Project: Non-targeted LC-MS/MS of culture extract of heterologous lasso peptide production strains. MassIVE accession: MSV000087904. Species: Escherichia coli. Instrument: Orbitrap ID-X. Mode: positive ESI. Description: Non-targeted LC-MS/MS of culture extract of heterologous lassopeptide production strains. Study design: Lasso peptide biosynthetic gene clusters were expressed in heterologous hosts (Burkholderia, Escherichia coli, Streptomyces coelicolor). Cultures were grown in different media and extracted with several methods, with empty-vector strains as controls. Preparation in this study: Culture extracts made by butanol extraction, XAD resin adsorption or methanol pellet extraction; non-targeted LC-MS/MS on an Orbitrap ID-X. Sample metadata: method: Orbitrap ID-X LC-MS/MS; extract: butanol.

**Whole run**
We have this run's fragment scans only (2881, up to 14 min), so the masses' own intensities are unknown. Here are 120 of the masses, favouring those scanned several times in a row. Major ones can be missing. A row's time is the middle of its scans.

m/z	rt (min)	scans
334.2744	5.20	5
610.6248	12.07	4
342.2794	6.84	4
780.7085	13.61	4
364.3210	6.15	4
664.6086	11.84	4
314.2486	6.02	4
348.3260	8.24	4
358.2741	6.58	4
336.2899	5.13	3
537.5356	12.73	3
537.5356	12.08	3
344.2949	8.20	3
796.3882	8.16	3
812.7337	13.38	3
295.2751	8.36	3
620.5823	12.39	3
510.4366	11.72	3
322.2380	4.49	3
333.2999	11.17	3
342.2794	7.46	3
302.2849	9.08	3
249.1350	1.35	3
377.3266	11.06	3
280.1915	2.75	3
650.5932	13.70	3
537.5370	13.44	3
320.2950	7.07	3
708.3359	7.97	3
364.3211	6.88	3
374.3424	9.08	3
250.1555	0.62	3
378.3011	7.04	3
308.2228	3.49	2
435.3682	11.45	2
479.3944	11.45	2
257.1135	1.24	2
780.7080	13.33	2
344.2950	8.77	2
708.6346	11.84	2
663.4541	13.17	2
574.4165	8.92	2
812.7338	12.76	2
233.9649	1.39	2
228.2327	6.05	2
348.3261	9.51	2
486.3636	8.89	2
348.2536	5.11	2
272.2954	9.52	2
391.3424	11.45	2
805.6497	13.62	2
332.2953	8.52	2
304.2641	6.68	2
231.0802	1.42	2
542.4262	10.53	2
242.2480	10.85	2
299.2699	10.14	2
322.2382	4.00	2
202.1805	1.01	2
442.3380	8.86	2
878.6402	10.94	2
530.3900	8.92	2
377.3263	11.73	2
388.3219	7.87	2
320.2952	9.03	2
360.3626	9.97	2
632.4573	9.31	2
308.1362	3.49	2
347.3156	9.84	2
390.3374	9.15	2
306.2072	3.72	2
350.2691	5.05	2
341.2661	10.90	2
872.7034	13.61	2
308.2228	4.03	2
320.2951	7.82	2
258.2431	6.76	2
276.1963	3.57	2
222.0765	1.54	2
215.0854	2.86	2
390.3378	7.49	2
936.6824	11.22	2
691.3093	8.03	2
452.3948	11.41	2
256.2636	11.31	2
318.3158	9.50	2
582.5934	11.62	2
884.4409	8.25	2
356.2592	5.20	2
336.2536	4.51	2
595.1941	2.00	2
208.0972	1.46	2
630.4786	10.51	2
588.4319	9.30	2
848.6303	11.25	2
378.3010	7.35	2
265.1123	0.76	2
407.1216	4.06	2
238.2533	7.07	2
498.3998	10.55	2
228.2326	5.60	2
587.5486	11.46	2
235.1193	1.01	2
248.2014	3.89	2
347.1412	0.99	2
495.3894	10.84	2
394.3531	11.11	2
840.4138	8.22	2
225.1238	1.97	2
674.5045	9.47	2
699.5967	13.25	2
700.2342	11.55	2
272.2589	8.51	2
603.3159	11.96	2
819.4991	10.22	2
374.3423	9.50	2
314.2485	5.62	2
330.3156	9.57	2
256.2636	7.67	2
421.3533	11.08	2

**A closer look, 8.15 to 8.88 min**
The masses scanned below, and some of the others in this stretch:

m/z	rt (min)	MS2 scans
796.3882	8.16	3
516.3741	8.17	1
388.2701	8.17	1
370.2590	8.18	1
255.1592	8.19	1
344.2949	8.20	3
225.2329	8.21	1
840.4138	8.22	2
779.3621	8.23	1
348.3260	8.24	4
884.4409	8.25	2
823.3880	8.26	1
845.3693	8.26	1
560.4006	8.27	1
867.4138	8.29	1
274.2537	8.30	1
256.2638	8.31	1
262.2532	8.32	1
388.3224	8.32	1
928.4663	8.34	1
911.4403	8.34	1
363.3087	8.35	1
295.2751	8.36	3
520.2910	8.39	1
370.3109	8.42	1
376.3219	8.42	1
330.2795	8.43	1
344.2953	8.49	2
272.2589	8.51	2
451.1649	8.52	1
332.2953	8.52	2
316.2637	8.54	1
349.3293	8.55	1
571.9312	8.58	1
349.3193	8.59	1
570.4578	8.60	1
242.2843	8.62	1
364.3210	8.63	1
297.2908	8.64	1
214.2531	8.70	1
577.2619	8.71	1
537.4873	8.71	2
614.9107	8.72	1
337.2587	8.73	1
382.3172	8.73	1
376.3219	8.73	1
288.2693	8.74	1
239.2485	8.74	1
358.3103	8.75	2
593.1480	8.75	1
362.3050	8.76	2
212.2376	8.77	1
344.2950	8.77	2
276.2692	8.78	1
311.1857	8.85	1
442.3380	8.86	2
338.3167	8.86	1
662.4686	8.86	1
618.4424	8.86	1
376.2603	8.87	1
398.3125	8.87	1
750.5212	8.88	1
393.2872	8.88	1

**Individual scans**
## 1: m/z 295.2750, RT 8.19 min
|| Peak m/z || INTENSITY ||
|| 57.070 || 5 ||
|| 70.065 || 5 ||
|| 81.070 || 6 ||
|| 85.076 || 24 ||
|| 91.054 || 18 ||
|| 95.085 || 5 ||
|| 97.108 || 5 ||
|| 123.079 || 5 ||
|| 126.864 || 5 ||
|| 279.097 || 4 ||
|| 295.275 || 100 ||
Ion formula C18H35N2O+; adduct and structure open.
Chance of each structure: CCCCCCCCCCCCCC(=O)NCCCC(N)=O as [M+H-H2O]+ (in silico): 8%; C=CCCCCCCCCCC1NC=C[N+]1(CC)CCO as [M]+: 6%; 1-(3-methyl-2H-imidazol-1-yl)tetradecan-1-one, CCCCCCCCCCCCCC(=O)N1C=CN(C)C1 as [M+H]+: 4%; not listed: 82%
Annotated peaks: 295.275 precursor; 123.079 C8H11O+ (loss of C10H24N2); 95.085 C7H11+; 91.054 C7H7+; 85.076 C4H9N2+; 81.070 C6H9+; 70.065 C4H8N+; 57.070 C4H9+

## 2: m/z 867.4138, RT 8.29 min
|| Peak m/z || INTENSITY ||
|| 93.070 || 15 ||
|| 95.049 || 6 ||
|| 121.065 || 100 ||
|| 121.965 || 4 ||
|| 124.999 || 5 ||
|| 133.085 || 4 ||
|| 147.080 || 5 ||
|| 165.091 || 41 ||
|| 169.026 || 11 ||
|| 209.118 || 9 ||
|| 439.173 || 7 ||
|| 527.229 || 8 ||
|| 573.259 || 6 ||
Small ions: 165.091 C10H13O2+, 121.065 C8H9O+, 95.049 C6H7O+, 93.070 C7H9+. No confident formula. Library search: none.

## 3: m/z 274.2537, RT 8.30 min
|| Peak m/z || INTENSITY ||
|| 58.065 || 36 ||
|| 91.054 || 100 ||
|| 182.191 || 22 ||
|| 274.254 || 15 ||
Likely formula C19H32N ([M]+, ion C19H32N+). Class: Benzene and substituted derivatives.
Chance of each structure for C19H32N [M]+: benzyl-dec-9-enyl-dimethylazanium, C=CCCCCCCCC[N+](C)(C)Cc1ccccc1: 48%; not listed: 52%
Annotated peaks: 274.254 precursor; 182.191 C12H24N+ (loss of C7H8); 91.054 C7H7+ (loss of C12H25N); 58.065 C3H8N+

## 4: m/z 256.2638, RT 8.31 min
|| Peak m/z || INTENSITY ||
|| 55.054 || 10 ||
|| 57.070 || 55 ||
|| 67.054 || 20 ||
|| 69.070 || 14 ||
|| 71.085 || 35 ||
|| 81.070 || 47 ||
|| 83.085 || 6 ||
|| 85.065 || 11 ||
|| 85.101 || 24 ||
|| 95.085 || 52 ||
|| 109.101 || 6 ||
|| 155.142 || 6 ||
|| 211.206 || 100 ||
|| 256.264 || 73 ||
Ion formula C16H34NO+; adduct and structure open.
Annotated peaks: 256.264 precursor; 211.206 C14H27O+ (loss of C2H7N); 155.142 C10H19O+ (loss of C6H15N); 109.101 C8H13+; 95.085 C7H11+; 85.101 C6H13+ (loss of C10H21NO); 85.065 C5H9O+ (loss of C11H25N); 83.085 C6H11+ (loss of C10H23NO); 81.070 C6H9+; 71.085 C5H11+ (loss of C11H23NO); 69.070 C5H9+ (loss of C11H25NO); 67.054 C5H7+; 57.070 C4H9+ (loss of C12H25NO); 55.054 C4H7+

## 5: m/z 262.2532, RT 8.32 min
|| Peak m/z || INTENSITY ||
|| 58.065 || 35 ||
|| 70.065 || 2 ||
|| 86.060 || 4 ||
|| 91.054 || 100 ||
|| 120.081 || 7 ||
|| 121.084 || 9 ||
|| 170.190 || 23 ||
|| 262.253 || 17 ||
Ion formula C18H32N+; adduct and structure open. Class: Benzene and substituted derivatives.
Annotated peaks: 262.253 precursor; 170.190 C11H24N+ (loss of C7H8); 120.081 C8H10N+ (loss of C10H22); 91.054 C7H7+ (loss of C11H25N); 58.065 C3H8N+

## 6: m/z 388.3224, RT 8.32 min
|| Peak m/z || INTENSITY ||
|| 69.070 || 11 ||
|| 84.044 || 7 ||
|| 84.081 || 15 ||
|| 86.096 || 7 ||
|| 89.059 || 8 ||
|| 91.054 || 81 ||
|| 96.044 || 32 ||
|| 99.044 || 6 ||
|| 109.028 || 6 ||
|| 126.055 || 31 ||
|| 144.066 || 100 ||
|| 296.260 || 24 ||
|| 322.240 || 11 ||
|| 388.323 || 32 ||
Small ions: 144.066 C6H10NO3+, 126.055 C6H8NO2+, 109.028 C6H5O2+, 99.044 C5H7O2+, 96.044 C5H6NO+, 91.054 C7H7+, 89.059 C4H9O2+, 86.096 C5H12N+, 84.081 C5H10N+, 84.044 C4H6NO+, 69.070 C5H9+. Possible markers: 91.054 (benzyl or tropylium), 84.081 (lysine or pipecolate immonium). No confident formula. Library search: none.

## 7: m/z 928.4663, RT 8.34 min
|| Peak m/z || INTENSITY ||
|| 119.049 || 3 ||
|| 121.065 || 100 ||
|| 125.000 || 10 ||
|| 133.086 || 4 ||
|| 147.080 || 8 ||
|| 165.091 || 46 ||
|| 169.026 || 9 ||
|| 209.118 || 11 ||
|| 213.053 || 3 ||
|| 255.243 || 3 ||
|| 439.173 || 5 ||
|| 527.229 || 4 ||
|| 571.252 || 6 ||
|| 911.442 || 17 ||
Small ions: 165.091 C10H13O2+, 121.065 C8H9O+. No confident formula. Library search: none.

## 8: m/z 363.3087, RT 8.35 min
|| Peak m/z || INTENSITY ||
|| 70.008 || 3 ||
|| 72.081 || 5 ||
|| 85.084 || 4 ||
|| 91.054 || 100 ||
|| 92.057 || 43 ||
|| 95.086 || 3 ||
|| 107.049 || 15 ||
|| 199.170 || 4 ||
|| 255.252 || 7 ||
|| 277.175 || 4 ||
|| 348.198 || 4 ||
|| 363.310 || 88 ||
Ion formula C23H40NO2+; adduct and structure open. What was isolated is the M+1 isotope of that ion.

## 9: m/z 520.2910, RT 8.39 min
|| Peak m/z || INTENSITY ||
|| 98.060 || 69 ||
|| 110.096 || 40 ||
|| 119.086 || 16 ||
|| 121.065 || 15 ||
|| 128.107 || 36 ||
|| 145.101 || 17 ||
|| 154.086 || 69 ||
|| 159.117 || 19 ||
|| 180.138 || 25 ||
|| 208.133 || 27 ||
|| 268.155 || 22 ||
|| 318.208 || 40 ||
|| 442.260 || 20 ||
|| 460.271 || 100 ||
Ion formula C28H42NO8+; adduct and structure open.
Annotated peaks: 268.155 C14H22NO4+; 208.133 C12H18NO2+; 180.138 C11H18NO+; 159.117 C12H15+; 154.086 C8H12NO2+; 145.101 C11H13+; 128.107 C7H14NO+; 121.065 C8H9O+; 119.086 C9H11+; 110.096 C7H12N+; 98.060 C5H8NO+

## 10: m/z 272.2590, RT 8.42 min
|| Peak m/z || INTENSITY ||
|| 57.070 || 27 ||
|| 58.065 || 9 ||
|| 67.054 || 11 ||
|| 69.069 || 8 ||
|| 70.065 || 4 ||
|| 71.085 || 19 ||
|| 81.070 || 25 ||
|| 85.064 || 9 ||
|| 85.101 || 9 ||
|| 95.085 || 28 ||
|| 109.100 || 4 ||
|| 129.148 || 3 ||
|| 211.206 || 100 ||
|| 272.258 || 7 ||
Ion formula C16H34NO2+; adduct and structure open.
Annotated peaks: 272.258 precursor; 211.206 C14H27O+ (loss of C2H7NO); 109.100 C8H13+; 95.085 C7H11+; 85.101 C6H13+ (loss of C10H21NO2); 85.064 C5H9O+ (loss of C11H25NO); 81.070 C6H9+; 71.085 C5H11+; 69.069 C5H9+; 67.054 C5H7+; 58.065 C3H8N+; 57.070 C4H9+

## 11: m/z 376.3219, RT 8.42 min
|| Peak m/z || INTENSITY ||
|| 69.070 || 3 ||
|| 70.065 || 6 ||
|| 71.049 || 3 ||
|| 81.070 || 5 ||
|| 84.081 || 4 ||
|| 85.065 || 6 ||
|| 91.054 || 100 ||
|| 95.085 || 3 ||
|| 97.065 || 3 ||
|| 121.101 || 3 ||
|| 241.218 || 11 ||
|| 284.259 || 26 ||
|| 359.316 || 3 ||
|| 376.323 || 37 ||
Likely formula C24H42NO2 ([M]+, ion C24H42NO2+).
Chance of each structure for C24H42NO2 [M]+: C[N+](C)(CCCCCCCCCCCCCCC(=O)O)Cc1ccccc1 (in silico): 16%; not listed: 84%
Annotated peaks: 376.323 precursor; 91.054 C7H7+; 85.065 C5H9O+; 84.081 C5H10N+; 81.070 C6H9+; 70.065 C4H8N+

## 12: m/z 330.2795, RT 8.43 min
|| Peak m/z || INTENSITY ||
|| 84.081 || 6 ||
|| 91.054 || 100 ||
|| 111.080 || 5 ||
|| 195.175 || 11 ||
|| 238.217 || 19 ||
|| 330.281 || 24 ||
Ion formula C22H36NO+; adduct and structure open.
Annotated peaks: 330.281 precursor; 195.175 C13H23O+ (loss of C9H13N); 111.080 C7H11O+; 91.054 C7H7+; 84.081 C5H10N+

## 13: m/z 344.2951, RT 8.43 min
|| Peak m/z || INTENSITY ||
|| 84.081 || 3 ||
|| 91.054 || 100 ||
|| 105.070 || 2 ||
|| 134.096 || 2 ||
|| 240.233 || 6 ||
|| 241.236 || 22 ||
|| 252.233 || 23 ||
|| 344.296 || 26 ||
Ion formula C23H38NO+; adduct and structure open.
Annotated peaks: 344.296 precursor; 91.054 C7H7+

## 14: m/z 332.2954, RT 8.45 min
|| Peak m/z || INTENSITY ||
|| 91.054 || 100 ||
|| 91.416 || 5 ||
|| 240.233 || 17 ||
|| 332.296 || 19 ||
Ion formula C22H38NO+; adduct and structure open.
Annotated peaks: 332.296 precursor; 91.054 C7H7+

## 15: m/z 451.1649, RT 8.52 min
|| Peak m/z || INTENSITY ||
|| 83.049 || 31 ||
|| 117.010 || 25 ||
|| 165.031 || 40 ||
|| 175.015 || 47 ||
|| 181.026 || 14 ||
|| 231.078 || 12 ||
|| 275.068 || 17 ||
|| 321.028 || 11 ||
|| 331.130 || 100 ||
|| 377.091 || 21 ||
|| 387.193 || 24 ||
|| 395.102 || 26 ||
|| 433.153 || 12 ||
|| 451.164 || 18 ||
Best ion formula, uncertain: C19H33O8P2+.
Annotated peaks: 451.164 precursor; 433.153 C19H31O7P2+ (loss of H2O); 395.102 C15H25O8P2+ (loss of C4H8); 377.091 C15H23O7P2+ (loss of C4H10O); 321.028 C11H15O7P2+ (loss of C8H18O); 231.078 C10H16O4P+; 181.026 C5H10O5P+; 175.015 C6H8O4P+; 165.031 C5H10O4P+; 83.049 C5H7O+

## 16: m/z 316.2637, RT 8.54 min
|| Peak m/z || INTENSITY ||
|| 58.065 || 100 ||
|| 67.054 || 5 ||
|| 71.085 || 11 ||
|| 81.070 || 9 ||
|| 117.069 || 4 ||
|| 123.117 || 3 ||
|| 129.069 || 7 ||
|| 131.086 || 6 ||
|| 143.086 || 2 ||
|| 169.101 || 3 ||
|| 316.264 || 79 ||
Ion formula C21H34NO+; adduct and structure open.
Annotated peaks: 316.264 precursor; 131.086 C10H11+ (loss of C11H23NO); 129.069 C10H9+ (loss of C11H25NO); 81.070 C6H9+; 71.085 C5H11+; 67.054 C5H7+; 58.065 C3H8N+

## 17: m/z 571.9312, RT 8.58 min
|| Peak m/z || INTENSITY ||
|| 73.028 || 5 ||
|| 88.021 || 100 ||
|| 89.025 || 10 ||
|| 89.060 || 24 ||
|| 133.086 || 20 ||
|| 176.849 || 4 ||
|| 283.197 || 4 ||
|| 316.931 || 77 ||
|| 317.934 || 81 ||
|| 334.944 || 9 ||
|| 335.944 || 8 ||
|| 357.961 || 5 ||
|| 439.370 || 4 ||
Small ions: 133.086 C6H13O3+, 89.060 C4H9O2+, 73.028 C3H5O2+. Possible markers: 133.086 (polyethylene glycol unit), 89.060 (polyethylene glycol unit). No confident formula. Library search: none.

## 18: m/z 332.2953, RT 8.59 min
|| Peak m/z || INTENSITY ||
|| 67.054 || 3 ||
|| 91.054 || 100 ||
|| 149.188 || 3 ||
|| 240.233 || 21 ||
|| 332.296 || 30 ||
Likely formula C22H37NO ([M+H]+, ion C22H38NO+).
Chance of each structure for C22H37NO [M+H]+: N-Benzylpentadecanamide, CCCCCCCCCCCCCCC(=O)NCc1ccccc1: 15%; not listed: 85%
Annotated peaks: 332.296 precursor; 240.233 C15H30NO+ (loss of C7H8); 91.054 C7H7+

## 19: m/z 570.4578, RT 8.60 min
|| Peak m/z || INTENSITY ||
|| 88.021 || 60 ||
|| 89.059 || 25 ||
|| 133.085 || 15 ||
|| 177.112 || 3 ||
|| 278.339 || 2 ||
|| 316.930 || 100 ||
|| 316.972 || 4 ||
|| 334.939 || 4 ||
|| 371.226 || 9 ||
Ion formula C29H64NO9+; adduct and structure open. This scan alone may not settle the call. Some main peaks are unassigned, so the spectrum may be mixed.

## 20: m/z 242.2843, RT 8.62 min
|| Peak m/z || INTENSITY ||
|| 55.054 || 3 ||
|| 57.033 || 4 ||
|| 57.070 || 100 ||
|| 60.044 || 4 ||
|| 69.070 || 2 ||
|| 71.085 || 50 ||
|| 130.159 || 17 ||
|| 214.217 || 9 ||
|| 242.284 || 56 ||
Ion formula C16H36N+; adduct and structure open. Class: Organonitrogen compounds.
Annotated peaks: 242.284 precursor; 130.159 C8H20N+ (loss of C8H16); 71.085 C5H11+ (loss of C11H25N); 57.070 C4H9+ (loss of C12H27N)

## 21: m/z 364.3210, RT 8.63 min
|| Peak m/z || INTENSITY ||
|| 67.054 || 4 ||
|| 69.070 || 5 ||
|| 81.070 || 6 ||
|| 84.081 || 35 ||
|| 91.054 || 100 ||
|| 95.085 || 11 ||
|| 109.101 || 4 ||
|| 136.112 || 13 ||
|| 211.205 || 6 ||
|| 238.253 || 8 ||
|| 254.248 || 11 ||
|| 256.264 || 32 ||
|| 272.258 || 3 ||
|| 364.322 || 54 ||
Best ion formula, uncertain: C23H42NO2+.
Annotated peaks: 364.322 precursor; 256.264 C16H34NO+ (loss of C7H8O); 254.248 C16H32NO+ (loss of C7H10O); 238.253 C16H32N+ (loss of C7H10O2); 211.205 C14H27O+ (loss of C9H15NO); 136.112 C9H14N+; 109.101 C8H13+; 95.085 C7H11+; 91.054 C7H7+; 84.081 C5H10N+; 81.070 C6H9+; 69.070 C5H9+

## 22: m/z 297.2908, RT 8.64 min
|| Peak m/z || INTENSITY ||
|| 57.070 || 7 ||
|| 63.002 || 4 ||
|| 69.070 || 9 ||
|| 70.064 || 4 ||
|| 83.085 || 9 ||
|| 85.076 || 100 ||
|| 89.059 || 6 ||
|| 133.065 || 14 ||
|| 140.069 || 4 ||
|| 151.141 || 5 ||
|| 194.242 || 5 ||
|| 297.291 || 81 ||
Ion formula C18H37N2O+; adduct and structure open. This scan alone may not settle the call.
Annotated peaks: 297.291 precursor; 85.076 C4H9N2+; 83.085 C6H11+; 70.064 C4H8N+; 69.070 C5H9+; 57.070 C4H9+

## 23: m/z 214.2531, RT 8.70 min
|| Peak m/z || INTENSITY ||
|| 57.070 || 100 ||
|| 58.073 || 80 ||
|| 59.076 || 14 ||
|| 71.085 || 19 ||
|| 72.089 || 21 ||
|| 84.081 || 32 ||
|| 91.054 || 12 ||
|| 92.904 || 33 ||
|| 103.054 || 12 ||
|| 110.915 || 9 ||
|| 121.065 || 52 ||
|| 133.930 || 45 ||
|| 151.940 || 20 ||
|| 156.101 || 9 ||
Ion formula C14H32N+; adduct and structure open. Some main peaks are unassigned, so the spectrum may be mixed.

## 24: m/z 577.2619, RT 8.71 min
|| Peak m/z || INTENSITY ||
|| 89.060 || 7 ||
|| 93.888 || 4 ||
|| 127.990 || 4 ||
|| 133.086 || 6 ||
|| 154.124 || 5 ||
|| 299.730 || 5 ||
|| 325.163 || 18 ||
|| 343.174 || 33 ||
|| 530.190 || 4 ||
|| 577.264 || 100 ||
Best ion formula, uncertain: C28H42NaO11+. This scan alone may not settle the call.
Annotated peaks: 577.264 precursor; 343.174 C17H27O7+; 325.163 C17H25O6+; 133.086 C6H13O3+; 89.060 C4H9O2+

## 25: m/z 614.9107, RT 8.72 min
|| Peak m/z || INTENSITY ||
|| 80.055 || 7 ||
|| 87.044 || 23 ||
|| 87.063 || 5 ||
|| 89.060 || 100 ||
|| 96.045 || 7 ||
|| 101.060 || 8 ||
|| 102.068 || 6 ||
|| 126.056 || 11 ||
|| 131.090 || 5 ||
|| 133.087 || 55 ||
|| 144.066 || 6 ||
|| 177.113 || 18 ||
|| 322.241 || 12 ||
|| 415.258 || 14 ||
Small ions: 96.045 C5H6NO+, 89.060 C4H9O2+, 87.044 C4H7O2+. Possible markers: 89.060 (polyethylene glycol unit). No confident formula. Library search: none.

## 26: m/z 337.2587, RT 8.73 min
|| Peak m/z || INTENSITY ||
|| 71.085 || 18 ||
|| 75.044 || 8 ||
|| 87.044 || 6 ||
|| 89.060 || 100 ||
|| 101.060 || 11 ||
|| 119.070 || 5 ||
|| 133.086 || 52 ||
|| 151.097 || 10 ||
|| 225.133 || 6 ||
Likely formula C17H36O6 ([M+H]+, ion C17H37O6+). Class: Glycerolipids.
Chance of each structure for C17H36O6 [M+H]+: CCCCC(CC)COCC(O)COCCOCCOCCO (in silico): 12%; CCCCCCCCOCC(O)COCCOCCOCCO (in silico): 6%; not listed: 82%
Annotated peaks: 225.133 C9H21O6+ (loss of C8H16); 151.097 C6H15O4+ (loss of C11H22O2); 133.086 C6H13O3+; 119.070 C5H11O3+; 101.060 C5H9O2+; 89.060 C4H9O2+; 87.044 C4H7O2+; 75.044 C3H7O2+; 71.085 C5H11+

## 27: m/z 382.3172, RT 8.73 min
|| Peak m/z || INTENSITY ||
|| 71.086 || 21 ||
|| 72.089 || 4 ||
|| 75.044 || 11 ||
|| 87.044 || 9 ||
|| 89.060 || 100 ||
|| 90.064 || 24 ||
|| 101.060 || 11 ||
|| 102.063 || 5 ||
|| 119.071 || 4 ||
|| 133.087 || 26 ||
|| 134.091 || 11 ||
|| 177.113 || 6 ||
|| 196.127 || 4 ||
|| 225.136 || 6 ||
Small ions: 89.060 C4H9O2+, 87.044 C4H7O2+, 75.044 C3H7O2+, 71.086 C5H11+. Possible markers: 89.060 (polyethylene glycol unit). No confident formula. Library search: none.

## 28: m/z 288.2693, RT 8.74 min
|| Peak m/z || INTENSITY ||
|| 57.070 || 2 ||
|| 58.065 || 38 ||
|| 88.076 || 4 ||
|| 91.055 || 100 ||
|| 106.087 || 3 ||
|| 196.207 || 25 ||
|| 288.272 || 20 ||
[M]+ of C20H34N; a weak lead is benzyl-dimethyl-undec-10-enylazanium, C=CCCCCCCCCC[N+](C)(C)Cc1ccccc1 or something close to it. Class: Benzene and substituted derivatives.
Annotated peaks: 91.055 C7H7+ (loss of C13H27N); 58.065 C3H8N+

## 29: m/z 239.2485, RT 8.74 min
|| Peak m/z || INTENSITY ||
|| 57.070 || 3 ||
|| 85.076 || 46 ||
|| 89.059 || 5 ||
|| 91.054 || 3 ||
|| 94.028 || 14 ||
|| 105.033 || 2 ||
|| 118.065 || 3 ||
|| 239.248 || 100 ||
Best ion formula, uncertain: C15H31N2+.
Annotated peaks: 239.248 precursor; 91.054 C7H7+; 85.076 C4H9N2+ (loss of C11H22); 57.070 C4H9+ (loss of C11H22N2)

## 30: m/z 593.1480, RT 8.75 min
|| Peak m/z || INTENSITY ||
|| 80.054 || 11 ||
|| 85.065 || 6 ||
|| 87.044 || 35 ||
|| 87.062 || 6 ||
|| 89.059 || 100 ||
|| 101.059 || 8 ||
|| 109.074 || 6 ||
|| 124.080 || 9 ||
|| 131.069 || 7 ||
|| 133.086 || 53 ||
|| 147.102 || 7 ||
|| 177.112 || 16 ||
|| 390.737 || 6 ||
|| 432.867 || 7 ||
Small ions: 147.102 C7H15O3+, 133.086 C6H13O3+, 101.059 C5H9O2+, 89.059 C4H9O2+, 87.044 C4H7O2+, 85.065 C5H9O+. Possible markers: 133.086 (polyethylene glycol unit), 89.059 (polyethylene glycol unit). No confident formula. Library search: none.

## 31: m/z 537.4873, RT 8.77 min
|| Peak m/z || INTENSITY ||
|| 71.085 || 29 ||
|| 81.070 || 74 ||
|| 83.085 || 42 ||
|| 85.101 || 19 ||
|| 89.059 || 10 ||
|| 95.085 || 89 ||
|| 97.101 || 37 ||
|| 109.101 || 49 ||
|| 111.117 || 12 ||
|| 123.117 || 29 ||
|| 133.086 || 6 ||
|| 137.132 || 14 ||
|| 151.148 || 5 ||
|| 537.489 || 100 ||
Tentative formulas, best first: C34H65O4+, score 0.54. Under C34H65O4+: fragment formulas: 151.148 C11H19+, 137.132 C10H17+, 123.117 C9H15+, 111.117 C8H15+, 109.101 C8H13+, 97.101 C7H13+, 95.085 C7H11+, 85.101 C6H13+, 83.085 C6H11+, 81.070 C6H9+, 71.085 C5H11+. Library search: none.

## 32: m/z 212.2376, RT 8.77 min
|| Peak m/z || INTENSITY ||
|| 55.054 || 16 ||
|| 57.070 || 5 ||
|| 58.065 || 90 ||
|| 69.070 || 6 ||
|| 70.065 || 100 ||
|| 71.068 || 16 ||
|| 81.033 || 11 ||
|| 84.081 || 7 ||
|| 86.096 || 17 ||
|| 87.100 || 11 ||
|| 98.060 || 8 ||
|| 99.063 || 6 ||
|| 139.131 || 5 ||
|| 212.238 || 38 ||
Ion formula C14H30N+; adduct and structure open.
Annotated peaks: 212.238 precursor; 86.096 C5H12N+ (loss of C9H18); 84.081 C5H10N+ (loss of C9H20); 70.065 C4H8N+ (loss of C10H22); 69.070 C5H9+ (loss of C9H21N); 58.065 C3H8N+ (loss of C11H22); 57.070 C4H9+ (loss of C10H21N); 55.054 C4H7+ (loss of C10H23N)

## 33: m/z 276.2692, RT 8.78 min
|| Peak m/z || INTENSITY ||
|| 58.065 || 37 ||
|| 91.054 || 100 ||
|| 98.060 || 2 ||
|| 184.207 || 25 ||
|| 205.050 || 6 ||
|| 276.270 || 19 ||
[M]+ of C19H34N; probably Benzyl-dimethyl-decylammonium, CCCCCCCCCC[N+](C)(C)Cc1ccccc1 or a near isomer. Class: Benzene and substituted derivatives.
Annotated peaks: 276.270 precursor; 184.207 C12H26N+ (loss of C7H8); 91.054 C7H7+ (loss of C12H27N); 58.065 C3H8N+

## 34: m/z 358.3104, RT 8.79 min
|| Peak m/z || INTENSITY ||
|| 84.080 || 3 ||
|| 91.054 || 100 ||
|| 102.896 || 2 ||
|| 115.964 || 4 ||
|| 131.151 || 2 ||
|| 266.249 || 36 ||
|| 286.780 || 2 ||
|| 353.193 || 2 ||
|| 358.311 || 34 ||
Best ion formula, uncertain: C24H40NO+.
Annotated peaks: 358.311 precursor; 91.054 C7H7+

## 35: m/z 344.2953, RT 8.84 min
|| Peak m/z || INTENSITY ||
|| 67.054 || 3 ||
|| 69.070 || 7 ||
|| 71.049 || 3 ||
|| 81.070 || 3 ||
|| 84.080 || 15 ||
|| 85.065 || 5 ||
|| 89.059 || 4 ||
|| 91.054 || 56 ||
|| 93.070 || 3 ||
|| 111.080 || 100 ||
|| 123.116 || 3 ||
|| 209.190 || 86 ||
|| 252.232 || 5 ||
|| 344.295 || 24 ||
Likely formula C23H38NO ([M]+, ion C23H38NO+). Class: Benzene and substituted derivatives.
Annotated peaks: 344.295 precursor; 252.232 C16H30NO+ (loss of C7H8); 209.190 C14H25O+ (loss of C9H13N); 111.080 C7H11O+; 91.054 C7H7+; 85.065 C5H9O+; 84.080 C5H10N+; 69.070 C5H9+

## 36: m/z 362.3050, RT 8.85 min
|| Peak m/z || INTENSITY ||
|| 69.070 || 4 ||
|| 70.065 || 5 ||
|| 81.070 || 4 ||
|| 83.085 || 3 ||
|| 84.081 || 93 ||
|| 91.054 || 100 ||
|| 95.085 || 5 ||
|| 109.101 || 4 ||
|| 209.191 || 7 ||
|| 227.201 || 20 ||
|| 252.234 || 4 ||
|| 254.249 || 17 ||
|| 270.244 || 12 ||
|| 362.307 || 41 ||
Likely formula C23H40NO2 ([M]+, ion C23H40NO2+). Class: Benzene and substituted derivatives.
Annotated peaks: 362.307 precursor; 254.249 C16H32NO+ (loss of C7H8O); 95.085 C7H11+; 91.054 C7H7+; 84.081 C5H10N+; 70.065 C4H8N+

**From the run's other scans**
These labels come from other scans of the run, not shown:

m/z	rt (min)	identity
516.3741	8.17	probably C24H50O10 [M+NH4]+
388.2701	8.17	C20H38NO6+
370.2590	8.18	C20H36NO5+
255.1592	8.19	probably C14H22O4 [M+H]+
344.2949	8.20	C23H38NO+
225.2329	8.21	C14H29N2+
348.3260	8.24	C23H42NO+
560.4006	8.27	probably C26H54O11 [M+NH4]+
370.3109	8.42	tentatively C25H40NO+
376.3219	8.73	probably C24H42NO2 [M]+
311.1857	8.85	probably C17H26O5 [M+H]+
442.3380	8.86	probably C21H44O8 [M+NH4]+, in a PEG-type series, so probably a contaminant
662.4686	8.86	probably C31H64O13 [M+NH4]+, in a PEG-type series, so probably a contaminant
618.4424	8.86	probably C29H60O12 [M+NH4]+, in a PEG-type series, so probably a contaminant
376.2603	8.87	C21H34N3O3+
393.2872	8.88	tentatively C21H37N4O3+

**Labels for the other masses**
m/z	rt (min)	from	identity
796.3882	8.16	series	likely a PEG-type polymer or detergent, in a series 44.026 Da apart in neutral mass
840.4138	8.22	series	likely a PEG-type polymer or detergent, in a series 44.026 Da apart in neutral mass
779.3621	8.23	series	likely a PEG-type polymer or detergent, in a series 44.026 Da apart in neutral mass
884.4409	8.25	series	likely a PEG-type polymer or detergent, in a series 44.026 Da apart in neutral mass
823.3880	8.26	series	likely a PEG-type polymer or detergent, in a series 44.026 Da apart in neutral mass
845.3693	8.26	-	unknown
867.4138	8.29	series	likely a PEG-type polymer or detergent, in a series 44.026 Da apart in neutral mass
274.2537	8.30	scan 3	probably C19H32N [M]+
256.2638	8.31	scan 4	C16H34NO+
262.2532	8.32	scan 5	C18H32N+
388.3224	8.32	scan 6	unknown
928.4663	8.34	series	likely a PEG-type polymer or detergent, in a series 44.026 Da apart in neutral mass
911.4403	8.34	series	likely a PEG-type polymer or detergent, in a series 44.026 Da apart in neutral mass
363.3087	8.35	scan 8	perhaps an isotope peak of C23H40NO2+
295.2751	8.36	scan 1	C18H35N2O+
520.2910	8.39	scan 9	C28H42NO8+
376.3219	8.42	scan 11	probably C24H42NO2 [M]+
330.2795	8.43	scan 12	C22H36NO+
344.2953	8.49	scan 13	C23H38NO+
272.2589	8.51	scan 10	C16H34NO2+
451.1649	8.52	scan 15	tentatively C19H33O8P2+
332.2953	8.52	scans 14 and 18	probably C22H37NO [M+H]+
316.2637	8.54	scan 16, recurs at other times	C21H34NO+ (perhaps background, or a peak's tail)
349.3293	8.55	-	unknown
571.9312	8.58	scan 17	unknown
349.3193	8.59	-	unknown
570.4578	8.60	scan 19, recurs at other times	probably C29H64NO9+ (the spectrum may be mixed) (perhaps background, or a peak's tail)
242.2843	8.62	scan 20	C16H36N+
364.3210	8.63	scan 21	tentatively C23H42NO2+
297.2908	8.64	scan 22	probably C18H37N2O+
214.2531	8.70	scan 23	probably C14H32N+ (the spectrum may be mixed)
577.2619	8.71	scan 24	tentatively C28H42NaO11+
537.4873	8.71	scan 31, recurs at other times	unknown (perhaps background, or a peak's tail)
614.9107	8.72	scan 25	unknown
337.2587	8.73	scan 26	probably C17H36O6 [M+H]+
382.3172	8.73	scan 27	unknown
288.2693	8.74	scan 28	tentatively benzyl-dimethyl-undec-10-enylazanium or an isomer, C20H34N [M]+
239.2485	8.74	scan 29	tentatively C15H31N2+
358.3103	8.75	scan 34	tentatively C24H40NO+
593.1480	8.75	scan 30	unknown
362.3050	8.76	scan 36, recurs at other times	probably C23H40NO2 [M]+ (perhaps background, or a peak's tail)
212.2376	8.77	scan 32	C14H30N+
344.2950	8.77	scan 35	probably C23H38NO [M]+
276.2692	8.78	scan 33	likely Benzyl-dimethyl-decylammonium or an isomer, C19H34N [M]+, usually a lab contaminant
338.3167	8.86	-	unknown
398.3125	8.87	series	likely a PEG-type polymer or detergent, in a series 44.026 Da apart in neutral mass
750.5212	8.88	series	likely a PEG-type polymer or detergent, in a series 44.026 Da apart in neutral mass